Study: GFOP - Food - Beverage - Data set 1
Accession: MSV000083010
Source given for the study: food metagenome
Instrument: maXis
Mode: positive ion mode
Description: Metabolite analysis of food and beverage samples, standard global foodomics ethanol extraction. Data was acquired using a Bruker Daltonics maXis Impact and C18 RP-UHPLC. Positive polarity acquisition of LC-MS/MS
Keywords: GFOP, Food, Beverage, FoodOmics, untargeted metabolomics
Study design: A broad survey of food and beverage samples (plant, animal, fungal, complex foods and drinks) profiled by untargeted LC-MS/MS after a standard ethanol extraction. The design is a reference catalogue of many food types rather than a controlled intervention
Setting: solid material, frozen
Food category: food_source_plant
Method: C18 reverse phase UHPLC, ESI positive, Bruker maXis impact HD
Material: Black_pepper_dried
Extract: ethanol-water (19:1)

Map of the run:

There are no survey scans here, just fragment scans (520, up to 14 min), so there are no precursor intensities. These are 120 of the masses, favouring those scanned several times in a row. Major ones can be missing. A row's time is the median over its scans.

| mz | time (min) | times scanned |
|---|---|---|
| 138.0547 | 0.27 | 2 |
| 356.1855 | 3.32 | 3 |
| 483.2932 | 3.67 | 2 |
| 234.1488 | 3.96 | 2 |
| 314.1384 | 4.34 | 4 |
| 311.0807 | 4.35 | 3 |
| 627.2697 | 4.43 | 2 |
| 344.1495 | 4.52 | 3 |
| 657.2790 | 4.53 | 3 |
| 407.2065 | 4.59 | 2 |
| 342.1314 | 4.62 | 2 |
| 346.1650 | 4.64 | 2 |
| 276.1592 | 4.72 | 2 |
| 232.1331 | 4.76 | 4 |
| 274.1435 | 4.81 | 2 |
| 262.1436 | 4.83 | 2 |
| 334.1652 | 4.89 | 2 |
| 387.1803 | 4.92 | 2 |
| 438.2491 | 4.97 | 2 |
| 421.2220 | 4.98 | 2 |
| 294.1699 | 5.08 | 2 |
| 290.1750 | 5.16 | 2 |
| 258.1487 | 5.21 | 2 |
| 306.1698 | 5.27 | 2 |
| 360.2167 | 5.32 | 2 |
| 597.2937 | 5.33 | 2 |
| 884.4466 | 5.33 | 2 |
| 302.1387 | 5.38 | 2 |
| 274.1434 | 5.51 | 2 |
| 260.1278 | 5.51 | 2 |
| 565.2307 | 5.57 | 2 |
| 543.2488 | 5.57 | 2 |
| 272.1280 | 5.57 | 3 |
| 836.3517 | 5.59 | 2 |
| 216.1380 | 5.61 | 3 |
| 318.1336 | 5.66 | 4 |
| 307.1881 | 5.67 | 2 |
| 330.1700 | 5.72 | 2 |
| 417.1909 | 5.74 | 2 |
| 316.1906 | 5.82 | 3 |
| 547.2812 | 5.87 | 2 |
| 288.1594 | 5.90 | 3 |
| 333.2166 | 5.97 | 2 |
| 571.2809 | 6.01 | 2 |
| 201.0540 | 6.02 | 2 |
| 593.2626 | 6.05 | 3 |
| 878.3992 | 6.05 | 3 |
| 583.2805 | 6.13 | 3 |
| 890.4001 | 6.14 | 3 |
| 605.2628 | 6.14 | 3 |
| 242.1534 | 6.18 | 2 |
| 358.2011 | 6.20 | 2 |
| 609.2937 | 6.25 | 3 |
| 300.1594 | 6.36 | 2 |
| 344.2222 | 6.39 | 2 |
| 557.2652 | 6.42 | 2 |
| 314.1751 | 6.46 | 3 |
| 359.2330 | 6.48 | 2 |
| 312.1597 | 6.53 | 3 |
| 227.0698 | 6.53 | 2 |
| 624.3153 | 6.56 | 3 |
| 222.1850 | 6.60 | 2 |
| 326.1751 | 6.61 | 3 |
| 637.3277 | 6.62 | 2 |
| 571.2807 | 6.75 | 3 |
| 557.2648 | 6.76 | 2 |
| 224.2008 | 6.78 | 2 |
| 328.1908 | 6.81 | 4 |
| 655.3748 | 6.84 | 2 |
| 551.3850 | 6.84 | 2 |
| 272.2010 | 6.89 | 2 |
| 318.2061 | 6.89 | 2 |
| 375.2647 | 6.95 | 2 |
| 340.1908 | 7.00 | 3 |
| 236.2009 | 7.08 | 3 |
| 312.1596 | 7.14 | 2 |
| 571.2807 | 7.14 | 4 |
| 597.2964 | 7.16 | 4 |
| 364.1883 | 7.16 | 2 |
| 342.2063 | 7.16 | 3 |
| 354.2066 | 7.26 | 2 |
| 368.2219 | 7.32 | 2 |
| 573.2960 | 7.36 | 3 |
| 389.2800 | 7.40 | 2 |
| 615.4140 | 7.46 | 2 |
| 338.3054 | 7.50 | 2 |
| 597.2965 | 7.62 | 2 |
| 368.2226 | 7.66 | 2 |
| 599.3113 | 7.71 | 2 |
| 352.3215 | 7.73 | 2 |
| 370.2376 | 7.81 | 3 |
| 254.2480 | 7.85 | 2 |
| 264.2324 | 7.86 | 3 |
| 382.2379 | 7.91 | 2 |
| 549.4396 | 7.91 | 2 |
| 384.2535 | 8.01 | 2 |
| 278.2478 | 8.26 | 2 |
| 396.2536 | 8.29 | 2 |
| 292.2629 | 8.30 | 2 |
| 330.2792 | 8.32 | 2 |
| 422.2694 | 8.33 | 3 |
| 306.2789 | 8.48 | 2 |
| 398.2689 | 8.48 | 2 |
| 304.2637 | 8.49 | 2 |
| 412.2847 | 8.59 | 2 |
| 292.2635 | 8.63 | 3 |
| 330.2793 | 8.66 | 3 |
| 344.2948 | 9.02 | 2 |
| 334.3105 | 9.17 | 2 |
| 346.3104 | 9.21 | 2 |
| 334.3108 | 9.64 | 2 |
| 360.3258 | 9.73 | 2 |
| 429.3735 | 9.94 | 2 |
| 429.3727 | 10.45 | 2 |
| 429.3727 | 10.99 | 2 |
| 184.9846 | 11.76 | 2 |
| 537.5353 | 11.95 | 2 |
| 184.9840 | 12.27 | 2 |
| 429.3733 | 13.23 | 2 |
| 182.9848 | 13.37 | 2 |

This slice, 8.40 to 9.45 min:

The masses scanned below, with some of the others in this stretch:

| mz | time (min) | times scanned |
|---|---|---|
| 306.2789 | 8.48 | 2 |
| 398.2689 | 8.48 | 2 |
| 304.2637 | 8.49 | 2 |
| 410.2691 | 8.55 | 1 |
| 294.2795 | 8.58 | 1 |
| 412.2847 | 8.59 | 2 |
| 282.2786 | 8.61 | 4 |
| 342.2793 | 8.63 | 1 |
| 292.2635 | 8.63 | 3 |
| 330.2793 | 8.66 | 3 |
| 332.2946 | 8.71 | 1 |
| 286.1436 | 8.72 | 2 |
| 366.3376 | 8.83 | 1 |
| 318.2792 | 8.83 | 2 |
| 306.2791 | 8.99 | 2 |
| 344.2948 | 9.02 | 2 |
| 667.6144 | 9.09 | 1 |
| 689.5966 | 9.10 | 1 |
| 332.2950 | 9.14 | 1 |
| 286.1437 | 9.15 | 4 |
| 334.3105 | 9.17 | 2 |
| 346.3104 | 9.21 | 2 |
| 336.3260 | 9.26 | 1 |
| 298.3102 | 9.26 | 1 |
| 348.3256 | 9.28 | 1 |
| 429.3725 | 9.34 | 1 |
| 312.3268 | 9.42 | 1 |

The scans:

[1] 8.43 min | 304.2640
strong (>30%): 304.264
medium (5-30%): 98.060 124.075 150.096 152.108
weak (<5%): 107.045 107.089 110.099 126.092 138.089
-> Best ion formula, uncertain: C20H34NO+. A better scan would help confirm this.

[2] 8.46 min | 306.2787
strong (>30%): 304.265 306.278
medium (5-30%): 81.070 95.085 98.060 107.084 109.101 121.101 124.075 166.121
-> Ion formula C20H36NO+; adduct and structure open.

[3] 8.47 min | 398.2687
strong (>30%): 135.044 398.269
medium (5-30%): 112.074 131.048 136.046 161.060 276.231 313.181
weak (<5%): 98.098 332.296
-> Ion C25H36NO3+, likely [M+H]+ of C25H35NO3; structure open. Class: Benzodioxoles. A better scan would help confirm this.
Peaks: 276.231 = C18H30NO+; 398.269 = C25H36NO3+ precursor
Chance of each structure for C25H35NO3 [M+H]+: 0.18 CC(C)CCNC(=O)C=CC=CCCCCCCC=Cc1ccc2c(c1)OCO2; 0.10 O=C(C=CCCCCCCCCC=Cc1ccc2c(c1)OCO2)N1CCCCC1; 0.06 CCC(C)CNC(=O)C=CC=CCCCCCCC=Cc1ccc2c(c1)OCO2 (in silico); 0.04 CC(C)C(C)NC(=O)C=CC=CCCCCCCC=Cc1ccc2c(c1)OCO2; 0.62 other

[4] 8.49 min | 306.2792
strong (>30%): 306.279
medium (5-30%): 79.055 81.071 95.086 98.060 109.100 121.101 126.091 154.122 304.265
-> Ion formula C20H36NO+; adduct and structure open.
Peaks: 81.071 = C6H9+; 95.086 = C7H11+; 98.060 = C5H8NO+; 109.100 = C8H13+; 121.101 = C9H13+; 126.091 = C7H12NO+; 154.122 = C9H16NO+; 306.279 = C20H36NO+ precursor

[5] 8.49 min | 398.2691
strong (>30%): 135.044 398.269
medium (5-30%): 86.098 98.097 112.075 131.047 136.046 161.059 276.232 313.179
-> [M+H]+ of C25H35NO3; a weak lead is O=C(C=CCCCCCCCCC=Cc1ccc2c(c1)OCO2)N1CCCCC1 or something close to it. Class: Benzodioxoles.
Peaks: 98.097 = C6H12N+; 112.075 = C6H10NO+; 161.059 = C10H9O2+; 276.232 = C18H30NO+; 313.179 = C20H25O3+ loss of C5H11N; 398.269 = C25H36NO3+ precursor

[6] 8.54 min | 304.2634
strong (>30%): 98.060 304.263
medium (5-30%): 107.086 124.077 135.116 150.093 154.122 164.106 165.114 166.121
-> Best ion formula, uncertain: C20H34NO+.
Peaks: 98.060 = C5H8NO+; 107.086 = C8H11+; 135.116 = C10H15+; 154.122 = C9H16NO+; 164.106 = C10H14NO+; 165.114 = C10H15NO+•; 304.263 = C20H34NO+ precursor

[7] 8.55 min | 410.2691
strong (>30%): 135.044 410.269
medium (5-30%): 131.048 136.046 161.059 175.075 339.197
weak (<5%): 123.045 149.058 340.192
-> Ion formula C26H36NO3+; adduct and structure open. Class: Benzodioxoles.
Peaks: 131.048 = C9H7O+; 161.059 = C10H9O2+; 175.075 = C11H11O2+; 410.269 = C26H36NO3+ precursor

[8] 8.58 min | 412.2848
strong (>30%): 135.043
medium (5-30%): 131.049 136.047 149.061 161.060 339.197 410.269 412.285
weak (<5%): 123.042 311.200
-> Putatively Brachystamide b (C26H37NO3, [M+H]+): CC(C)CNC(=O)C=CC=CCCCCCCCCC=Cc1ccc2c(c1)OCO2 Branching and double-bond position are not determined by this spectrum. (Organoheterocyclic compounds / Benzodioxoles).
Peaks: 131.049 = C9H7O+; 161.060 = C10H9O2+; 311.200 = C21H27O2+; 412.285 = C26H38NO3+ precursor

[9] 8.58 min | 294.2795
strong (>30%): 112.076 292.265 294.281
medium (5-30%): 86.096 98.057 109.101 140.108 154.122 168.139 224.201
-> By mass alone: 154.122 C9H16NO+, 112.076 C6H10NO+, 109.101 C8H13+, 86.096 C5H12N+. Possible markers: 86.096 (leucine or isoleucine immonium).

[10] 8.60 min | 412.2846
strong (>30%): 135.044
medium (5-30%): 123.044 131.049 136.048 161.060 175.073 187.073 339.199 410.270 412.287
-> Ion formula C26H38NO3+; adduct and structure open. Class: Benzodioxoles.
Peaks: 123.044 = C7H7O2+; 131.049 = C9H7O+; 161.060 = C10H9O2+; 412.287 = C26H38NO3+ precursor

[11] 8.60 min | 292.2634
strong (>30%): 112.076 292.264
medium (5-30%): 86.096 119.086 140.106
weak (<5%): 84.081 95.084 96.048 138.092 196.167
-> Tentatively the lipid FA 14:2 amide of piperidine (C19H33NO, [M+H]+).
Peaks: 84.081 = C5H10N+; 86.096 = C5H12N+; 112.076 = C6H10NO+; 119.086 = C9H11+; 138.092 = C8H12NO+; 140.106 = C8H14NO+; 292.264 = C19H34NO+ precursor

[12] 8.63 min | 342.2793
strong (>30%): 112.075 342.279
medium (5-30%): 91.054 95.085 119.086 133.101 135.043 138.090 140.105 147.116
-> Best ion formula, uncertain: C23H36NO+. Another ion of the same compound would help confirm this.
Peaks: 91.054 = C7H7+; 95.085 = C7H11+; 112.075 = C6H10NO+; 119.086 = C9H11+; 133.101 = C10H13+; 138.090 = C8H12NO+; 147.116 = C11H15+; 342.279 = C23H36NO+ precursor

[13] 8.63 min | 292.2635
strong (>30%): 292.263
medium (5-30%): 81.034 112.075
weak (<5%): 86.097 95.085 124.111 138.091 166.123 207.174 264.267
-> Likely the lipid FA 14:2 amide of piperidine (C19H33NO, [M+H]+).
Peaks: 81.034 = C5H5O+; 86.097 = C5H12N+; 95.085 = C7H11+; 112.075 = C6H10NO+; 124.111 = C8H14N+; 138.091 = C8H12NO+; 166.123 = C10H16NO+; 207.174 = C14H23O+ loss of C5H11N; 264.267 = C18H34N+ loss of CO; 292.263 = C19H34NO+ precursor

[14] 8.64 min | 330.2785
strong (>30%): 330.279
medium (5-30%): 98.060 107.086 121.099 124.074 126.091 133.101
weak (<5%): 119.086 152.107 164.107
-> Tentatively the lipid FA 18:4 amide of pyrrolidine (C22H35NO, [M+H]+).
Peaks: 98.060 = C5H8NO+; 107.086 = C8H11+; 119.086 = C9H11+; 126.091 = C7H12NO+; 133.101 = C10H13+; 152.107 = C9H14NO+; 164.107 = C10H14NO+; 330.279 = C22H36NO+ precursor

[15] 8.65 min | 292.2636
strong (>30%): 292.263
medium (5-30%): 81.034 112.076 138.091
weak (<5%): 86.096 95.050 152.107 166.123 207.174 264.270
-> Likely the lipid FA 14:2 amide of piperidine (C19H33NO, [M+H]+).
Peaks: 81.034 = C5H5O+; 86.096 = C5H12N+; 95.050 = C6H7O+; 112.076 = C6H10NO+; 138.091 = C8H12NO+; 152.107 = C9H14NO+; 166.123 = C10H16NO+; 207.174 = C14H23O+ loss of C5H11N; 292.263 = C19H34NO+ precursor

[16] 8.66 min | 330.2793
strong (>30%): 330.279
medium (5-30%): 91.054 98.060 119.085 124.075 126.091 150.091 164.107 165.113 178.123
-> Tentatively the lipid FA 18:4 amide of pyrrolidine (C22H35NO, [M+H]+).
Peaks: 91.054 = C7H7+; 98.060 = C5H8NO+; 119.085 = C9H11+; 124.075 = C7H10NO+; 126.091 = C7H12NO+; 150.091 = C9H12NO+; 164.107 = C10H14NO+; 178.123 = C11H16NO+; 330.279 = C22H36NO+ precursor

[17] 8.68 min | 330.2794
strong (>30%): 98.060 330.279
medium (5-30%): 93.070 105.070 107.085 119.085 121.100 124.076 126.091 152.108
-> Tentatively the lipid FA 18:4 amide of pyrrolidine (C22H35NO, [M+H]+).
Peaks: 93.070 = C7H9+; 98.060 = C5H8NO+; 105.070 = C8H9+; 107.085 = C8H11+; 119.085 = C9H11+; 121.100 = C9H13+; 124.076 = C7H10NO+; 126.091 = C7H12NO+; 330.279 = C22H36NO+ precursor

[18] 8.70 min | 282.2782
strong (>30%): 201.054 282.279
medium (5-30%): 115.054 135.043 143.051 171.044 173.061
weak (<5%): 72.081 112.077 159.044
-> By mass alone: 72.081 C4H10N+.

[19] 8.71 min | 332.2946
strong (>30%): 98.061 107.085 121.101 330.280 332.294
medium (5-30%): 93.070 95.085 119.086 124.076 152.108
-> Ion C22H38NO+, likely [M+H]+ of C22H37NO; structure open.
Peaks: 93.070 = C7H9+; 95.085 = C7H11+; 98.061 = C5H8NO+; 107.085 = C8H11+; 119.086 = C9H11+; 121.101 = C9H13+; 124.076 = C7H10NO+; 152.108 = C9H14NO+; 332.294 = C22H38NO+ precursor

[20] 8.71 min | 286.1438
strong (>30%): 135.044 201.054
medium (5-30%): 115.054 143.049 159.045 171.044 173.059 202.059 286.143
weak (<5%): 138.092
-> C17H19NO3, seen as [M+H]+. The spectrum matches Piperine, O=C(C=CC=Cc1ccc2c(c1)OCO2)N1CCCCC1 (MSI level 2). Belongs to Alkaloids and derivatives.
Peaks: 115.054 = C9H7+; 143.049 = C10H7O+; 159.045 = C10H7O2+; 171.044 = C11H7O2+; 173.059 = C11H9O2+ (piece *C=CC=Cc1ccc2c(c1)OCO2); 201.054 = C12H9O3+ (piece *C(=O)C=CC=Cc1ccc2c(c1)OCO2); 286.143 = C17H20NO3+ precursor

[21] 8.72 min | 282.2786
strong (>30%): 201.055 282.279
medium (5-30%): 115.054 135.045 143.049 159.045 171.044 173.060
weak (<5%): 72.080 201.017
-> Ion formula C18H36NO+; adduct and structure open. May be an in-source fragment. Some main peaks are unassigned, so the spectrum may be mixed.

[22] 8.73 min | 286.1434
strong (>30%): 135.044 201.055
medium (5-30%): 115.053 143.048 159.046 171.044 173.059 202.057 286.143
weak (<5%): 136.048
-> Putatively Piperine (C17H19NO3, [M+H]+): O=C(C=CC=Cc1ccc2c(c1)OCO2)N1CCCCC1. Class: Alkaloids and derivatives.
Peaks: 115.053 = C9H7+; 143.048 = C10H7O+; 171.044 = C11H7O2+; 173.059 = C11H9O2+ (piece *C=CC=Cc1ccc2c(c1)OCO2); 201.055 = C12H9O3+ (piece *C(=O)C=CC=Cc1ccc2c(c1)OCO2); 286.143 = C17H20NO3+ precursor

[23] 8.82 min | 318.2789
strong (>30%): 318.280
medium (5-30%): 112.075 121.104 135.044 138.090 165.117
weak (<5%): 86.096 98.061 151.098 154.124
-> Best ion formula, uncertain: C21H36NO+.

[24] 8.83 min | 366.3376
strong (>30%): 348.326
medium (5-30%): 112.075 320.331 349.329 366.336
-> Likely the lipid FA 18:1;O amide of piperidine (C23H43NO2, [M+H]+).
Peaks: 112.075 = C6H10NO+; 320.331 = C22H42N+ loss of CH2O2; 348.326 = C23H42NO+ loss of H2O; 366.336 = C23H44NO2+ precursor

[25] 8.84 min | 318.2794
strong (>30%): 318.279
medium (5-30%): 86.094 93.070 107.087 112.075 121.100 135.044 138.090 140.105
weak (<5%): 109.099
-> Best ion formula, uncertain: C21H36NO+.
Peaks: 93.070 = C7H9+; 112.075 = C6H10NO+; 121.100 = C9H13+; 138.090 = C8H12NO+; 318.279 = C21H36NO+ precursor

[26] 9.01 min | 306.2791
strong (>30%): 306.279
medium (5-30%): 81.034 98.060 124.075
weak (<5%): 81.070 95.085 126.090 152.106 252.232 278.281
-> Tentatively the lipid FA 16:2 amide of pyrrolidine (C20H35NO, [M+H]+).
Peaks: 81.034 = C5H5O+; 81.070 = C6H9+; 95.085 = C7H11+; 98.060 = C5H8NO+; 124.075 = C7H10NO+; 152.106 = C9H14NO+; 252.232 = C16H30NO+ loss of C4H6; 306.279 = C20H36NO+ precursor

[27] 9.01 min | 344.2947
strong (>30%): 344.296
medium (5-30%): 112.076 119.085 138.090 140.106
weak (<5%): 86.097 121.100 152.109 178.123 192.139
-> Tentatively the lipid FA 18:4 amide of piperidine (C23H37NO, [M+H]+).
Peaks: 112.076 = C6H10NO+; 119.085 = C9H11+; 121.100 = C9H13+; 138.090 = C8H12NO+; 140.106 = C8H14NO+; 178.123 = C11H16NO+; 192.139 = C12H18NO+; 344.296 = C23H38NO+ precursor

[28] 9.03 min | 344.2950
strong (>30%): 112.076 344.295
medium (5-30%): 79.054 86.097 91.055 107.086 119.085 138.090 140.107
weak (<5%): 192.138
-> Tentatively the lipid FA 18:4 amide of piperidine (C23H37NO, [M+H]+).
Peaks: 79.054 = C6H7+; 86.097 = C5H12N+; 91.055 = C7H7+; 112.076 = C6H10NO+; 119.085 = C9H11+; 138.090 = C8H12NO+; 140.107 = C8H14NO+; 192.138 = C12H18NO+; 344.295 = C23H38NO+ precursor

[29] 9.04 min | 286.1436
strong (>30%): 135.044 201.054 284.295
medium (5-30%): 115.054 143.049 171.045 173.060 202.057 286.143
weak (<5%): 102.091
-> Ion formula C17H20NO3+; adduct and structure open. Class: Benzodioxoles.
Peaks: 102.091 = C5H12NO+; 115.054 = C9H7+; 143.049 = C10H7O+; 171.045 = C11H7O2+; 173.060 = C11H9O2+; 201.054 = C12H9O3+ loss of C5H11N; 286.143 = C17H20NO3+ precursor

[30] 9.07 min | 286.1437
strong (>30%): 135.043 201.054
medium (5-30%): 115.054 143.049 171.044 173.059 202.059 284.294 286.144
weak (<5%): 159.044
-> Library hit: Piperine; C17H19NO3; [M+H]+; O=C(C=CC=Cc1ccc2c(c1)OCO2)N1CCCCC1. Compound class: Alkaloids and derivatives.
Peaks: 115.054 = C9H7+; 143.049 = C10H7O+; 159.044 = C10H7O2+; 171.044 = C11H7O2+; 173.059 = C11H9O2+ (piece *C=CC=Cc1ccc2c(c1)OCO2); 201.054 = C12H9O3+ (piece *C(=O)C=CC=Cc1ccc2c(c1)OCO2); 286.144 = C17H20NO3+ precursor

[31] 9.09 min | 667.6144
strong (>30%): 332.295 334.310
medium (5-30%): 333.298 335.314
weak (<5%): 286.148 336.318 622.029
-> Tentatively the lipid FA 18:3 amide of isobutylamine (C22H39NO, [2M+H]+). Another ion of the same compound would help confirm this.
Peaks: 332.295 = C22H38NO+; 334.310 = C22H40NO+

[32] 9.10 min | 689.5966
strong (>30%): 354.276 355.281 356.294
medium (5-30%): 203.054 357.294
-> Elutes with scan 31, and the two masses fit one molecule, C22H39NO, as [2M+H]+ there and [2M+Na]+ here. Tentatively the lipid FA 18:3 amide of isobutylamine (C22H39NO, [2M+Na]+). Another ion of the same compound would help confirm this.
Peaks: 354.276 = C22H37NNaO+; 356.294 = C24H38NO+

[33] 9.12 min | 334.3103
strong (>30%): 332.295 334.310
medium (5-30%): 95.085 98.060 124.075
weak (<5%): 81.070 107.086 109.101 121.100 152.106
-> Elutes with scan 31, and the two masses fit one molecule, C22H39NO, as [2M+H]+ there and [M+H]+ here. That would make the ion C22H40NO+.

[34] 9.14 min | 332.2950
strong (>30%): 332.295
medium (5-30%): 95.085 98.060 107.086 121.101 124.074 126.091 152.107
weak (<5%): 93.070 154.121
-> Likely the lipid FA 18:3 amide of pyrrolidine (C22H37NO, [M+H]+).
Peaks: 93.070 = C7H9+; 95.085 = C7H11+; 98.060 = C5H8NO+; 107.086 = C8H11+; 121.101 = C9H13+; 124.074 = C7H10NO+; 126.091 = C7H12NO+; 152.107 = C9H14NO+; 332.295 = C22H38NO+ precursor

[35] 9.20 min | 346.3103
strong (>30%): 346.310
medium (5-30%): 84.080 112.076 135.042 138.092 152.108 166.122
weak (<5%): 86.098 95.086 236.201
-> By mass alone: 112.076 C6H10NO+, 95.086 C7H11+.

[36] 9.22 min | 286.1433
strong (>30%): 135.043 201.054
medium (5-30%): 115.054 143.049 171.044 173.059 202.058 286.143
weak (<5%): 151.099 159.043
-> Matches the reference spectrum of Piperine. Formula C17H19NO3, ion [M+H]+, structure C1CCCCN1C(=O)C=CC=Cc1ccc2c(c1)OCO2. Belongs to Alkaloids and derivatives.
Peaks: 115.054 = C9H7+; 143.049 = C10H7O+; 159.043 = C10H7O2+; 171.044 = C11H7O2+; 173.059 = C11H9O2+ (piece *C=CC=Cc1ccc2c(c1)OCO2); 201.054 = C12H9O3+ (piece *C(=O)C=CC=Cc1ccc2c(c1)OCO2); 286.143 = C17H20NO3+ precursor

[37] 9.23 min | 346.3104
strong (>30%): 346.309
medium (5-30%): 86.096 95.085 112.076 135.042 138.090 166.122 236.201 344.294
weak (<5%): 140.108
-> By mass alone: 95.085 C7H11+, 86.096 C5H12N+. Possible markers: 86.096 (leucine or isoleucine immonium).

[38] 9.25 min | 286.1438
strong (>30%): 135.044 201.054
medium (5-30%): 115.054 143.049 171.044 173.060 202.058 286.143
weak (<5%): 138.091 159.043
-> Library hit: Piperine; C17H19NO3; [M+H]+; C1CCCCN1C(=O)C=CC=Cc1ccc2c(c1)OCO2. (Alkaloids and derivatives).
Peaks: 115.054 = C9H7+; 143.049 = C10H7O+; 159.043 = C10H7O2+; 171.044 = C11H7O2+; 201.054 = C12H9O3+ (piece *C(=O)C=CC=Cc1ccc2c(c1)OCO2); 286.143 = C17H20NO3+ precursor

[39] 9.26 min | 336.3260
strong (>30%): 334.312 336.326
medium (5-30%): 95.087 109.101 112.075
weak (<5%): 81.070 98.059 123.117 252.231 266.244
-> Ion formula C22H42NO+; adduct and structure open. A better scan would help confirm this.

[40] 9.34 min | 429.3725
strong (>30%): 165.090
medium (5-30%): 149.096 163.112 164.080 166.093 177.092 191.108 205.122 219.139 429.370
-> Ion C29H49O2+, likely [M+H]+ of C29H48O2; structure open. Class: Prenol lipids. A better scan would help confirm this.
Peaks: 149.096 = C10H13O+; 163.112 = C11H15O+; 165.090 = C10H13O2+; 205.122 = C13H17O2+; 429.370 = C29H49O2+ precursor
Chance of each structure for C29H48O2 [M+H]+: 0.17 Cc1c(C)c2c(c(C)c1O)CCC(C)(C=CCC(C)CCCC(C)CCCC(C)C)O2; 0.05 Cc1c(C)c2c(c(C)c1O)CCC(C)(CCCC(C)CCCC(C)CCC1CC1C)O2; 0.04 C=C(C)C(CCC(C)CCCC(C)C)CCC1(C)CCc2c(C)c(O)c(C)c(C)c2O1; 0.03 CCCCCCCCCCCCCC=CCC1(C)CCc2c(C)c(O)c(C)c(C)c2O1; 0.71 other

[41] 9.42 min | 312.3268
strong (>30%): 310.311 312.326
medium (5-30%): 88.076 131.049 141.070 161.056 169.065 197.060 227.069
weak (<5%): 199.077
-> Best ion formula, uncertain: C20H42NO+.

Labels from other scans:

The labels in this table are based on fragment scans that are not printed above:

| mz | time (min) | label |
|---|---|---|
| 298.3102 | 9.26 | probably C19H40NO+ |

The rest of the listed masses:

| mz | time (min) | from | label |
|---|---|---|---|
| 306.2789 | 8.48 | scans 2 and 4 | probably C20H36NO+ |
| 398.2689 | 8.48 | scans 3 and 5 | tentatively O=C(C=CCCCCCCCCC=Cc1ccc2c(c1)OCO2)N1CCCCC1 or an isomer, C25H35NO3 [M+H]+ |
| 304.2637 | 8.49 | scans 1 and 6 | tentatively C20H34NO+ |
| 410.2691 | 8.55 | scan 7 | C26H36NO3+ |
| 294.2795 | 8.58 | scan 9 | unlabelled |
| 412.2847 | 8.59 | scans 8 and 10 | putatively Brachystamide b or an isomer, C26H37NO3 [M+H]+ |
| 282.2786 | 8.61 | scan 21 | probably C18H36NO+ (the spectrum may be mixed) |
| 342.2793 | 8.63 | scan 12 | tentatively C23H36NO+ |
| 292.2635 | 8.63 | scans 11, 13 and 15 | likely FA 14:2 amide of piperidine, C19H33NO [M+H]+ |
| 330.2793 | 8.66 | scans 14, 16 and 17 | tentatively FA 18:4 amide of pyrrolidine, C22H35NO [M+H]+ |
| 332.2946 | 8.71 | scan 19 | probably C22H37NO [M+H]+ |
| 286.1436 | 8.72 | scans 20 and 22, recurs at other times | putatively Piperine, C17H19NO3 [M+H]+ (perhaps background, or a peak's tail) |
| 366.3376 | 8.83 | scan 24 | likely FA 18:1;O amide of piperidine, C23H43NO2 [M+H]+ |
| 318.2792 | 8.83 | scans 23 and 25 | tentatively C21H36NO+ |
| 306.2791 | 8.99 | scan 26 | tentatively FA 16:2 amide of pyrrolidine, C20H35NO [M+H]+ |
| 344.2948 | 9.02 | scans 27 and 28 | tentatively FA 18:4 amide of piperidine, C23H37NO [M+H]+ |
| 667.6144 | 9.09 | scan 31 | tentatively FA 18:3 amide of isobutylamine, C22H39NO [2M+H]+ |
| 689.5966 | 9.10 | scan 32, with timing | probably [2M+Na]+ of the molecule that gives 667.6144 (tentatively FA 18:3 amide of isobutylamine) |
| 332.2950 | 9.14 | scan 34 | likely FA 18:3 amide of pyrrolidine, C22H37NO [M+H]+ |
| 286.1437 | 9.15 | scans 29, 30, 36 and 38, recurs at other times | putatively Piperine, C17H19NO3 [M+H]+ (perhaps background, or a peak's tail) |
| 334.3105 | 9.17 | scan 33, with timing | probably [M+H]+ of the molecule that gives 667.6144 (tentatively FA 18:3 amide of isobutylamine) |
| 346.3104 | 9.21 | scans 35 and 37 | unlabelled |
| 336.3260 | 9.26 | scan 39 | probably C22H42NO+ |
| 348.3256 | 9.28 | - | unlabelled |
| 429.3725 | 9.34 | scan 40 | probably C29H48O2 [M+H]+ |
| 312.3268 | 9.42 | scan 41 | tentatively C20H42NO+ |

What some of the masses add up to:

- At 9.09 min, 3 masses probably come from one molecule, tentatively FA 18:3 amide of isobutylamine (C22H39NO): 667.6144 [2M+H]+, 334.3105 [M+H]+ and 689.5966 [2M+Na]+.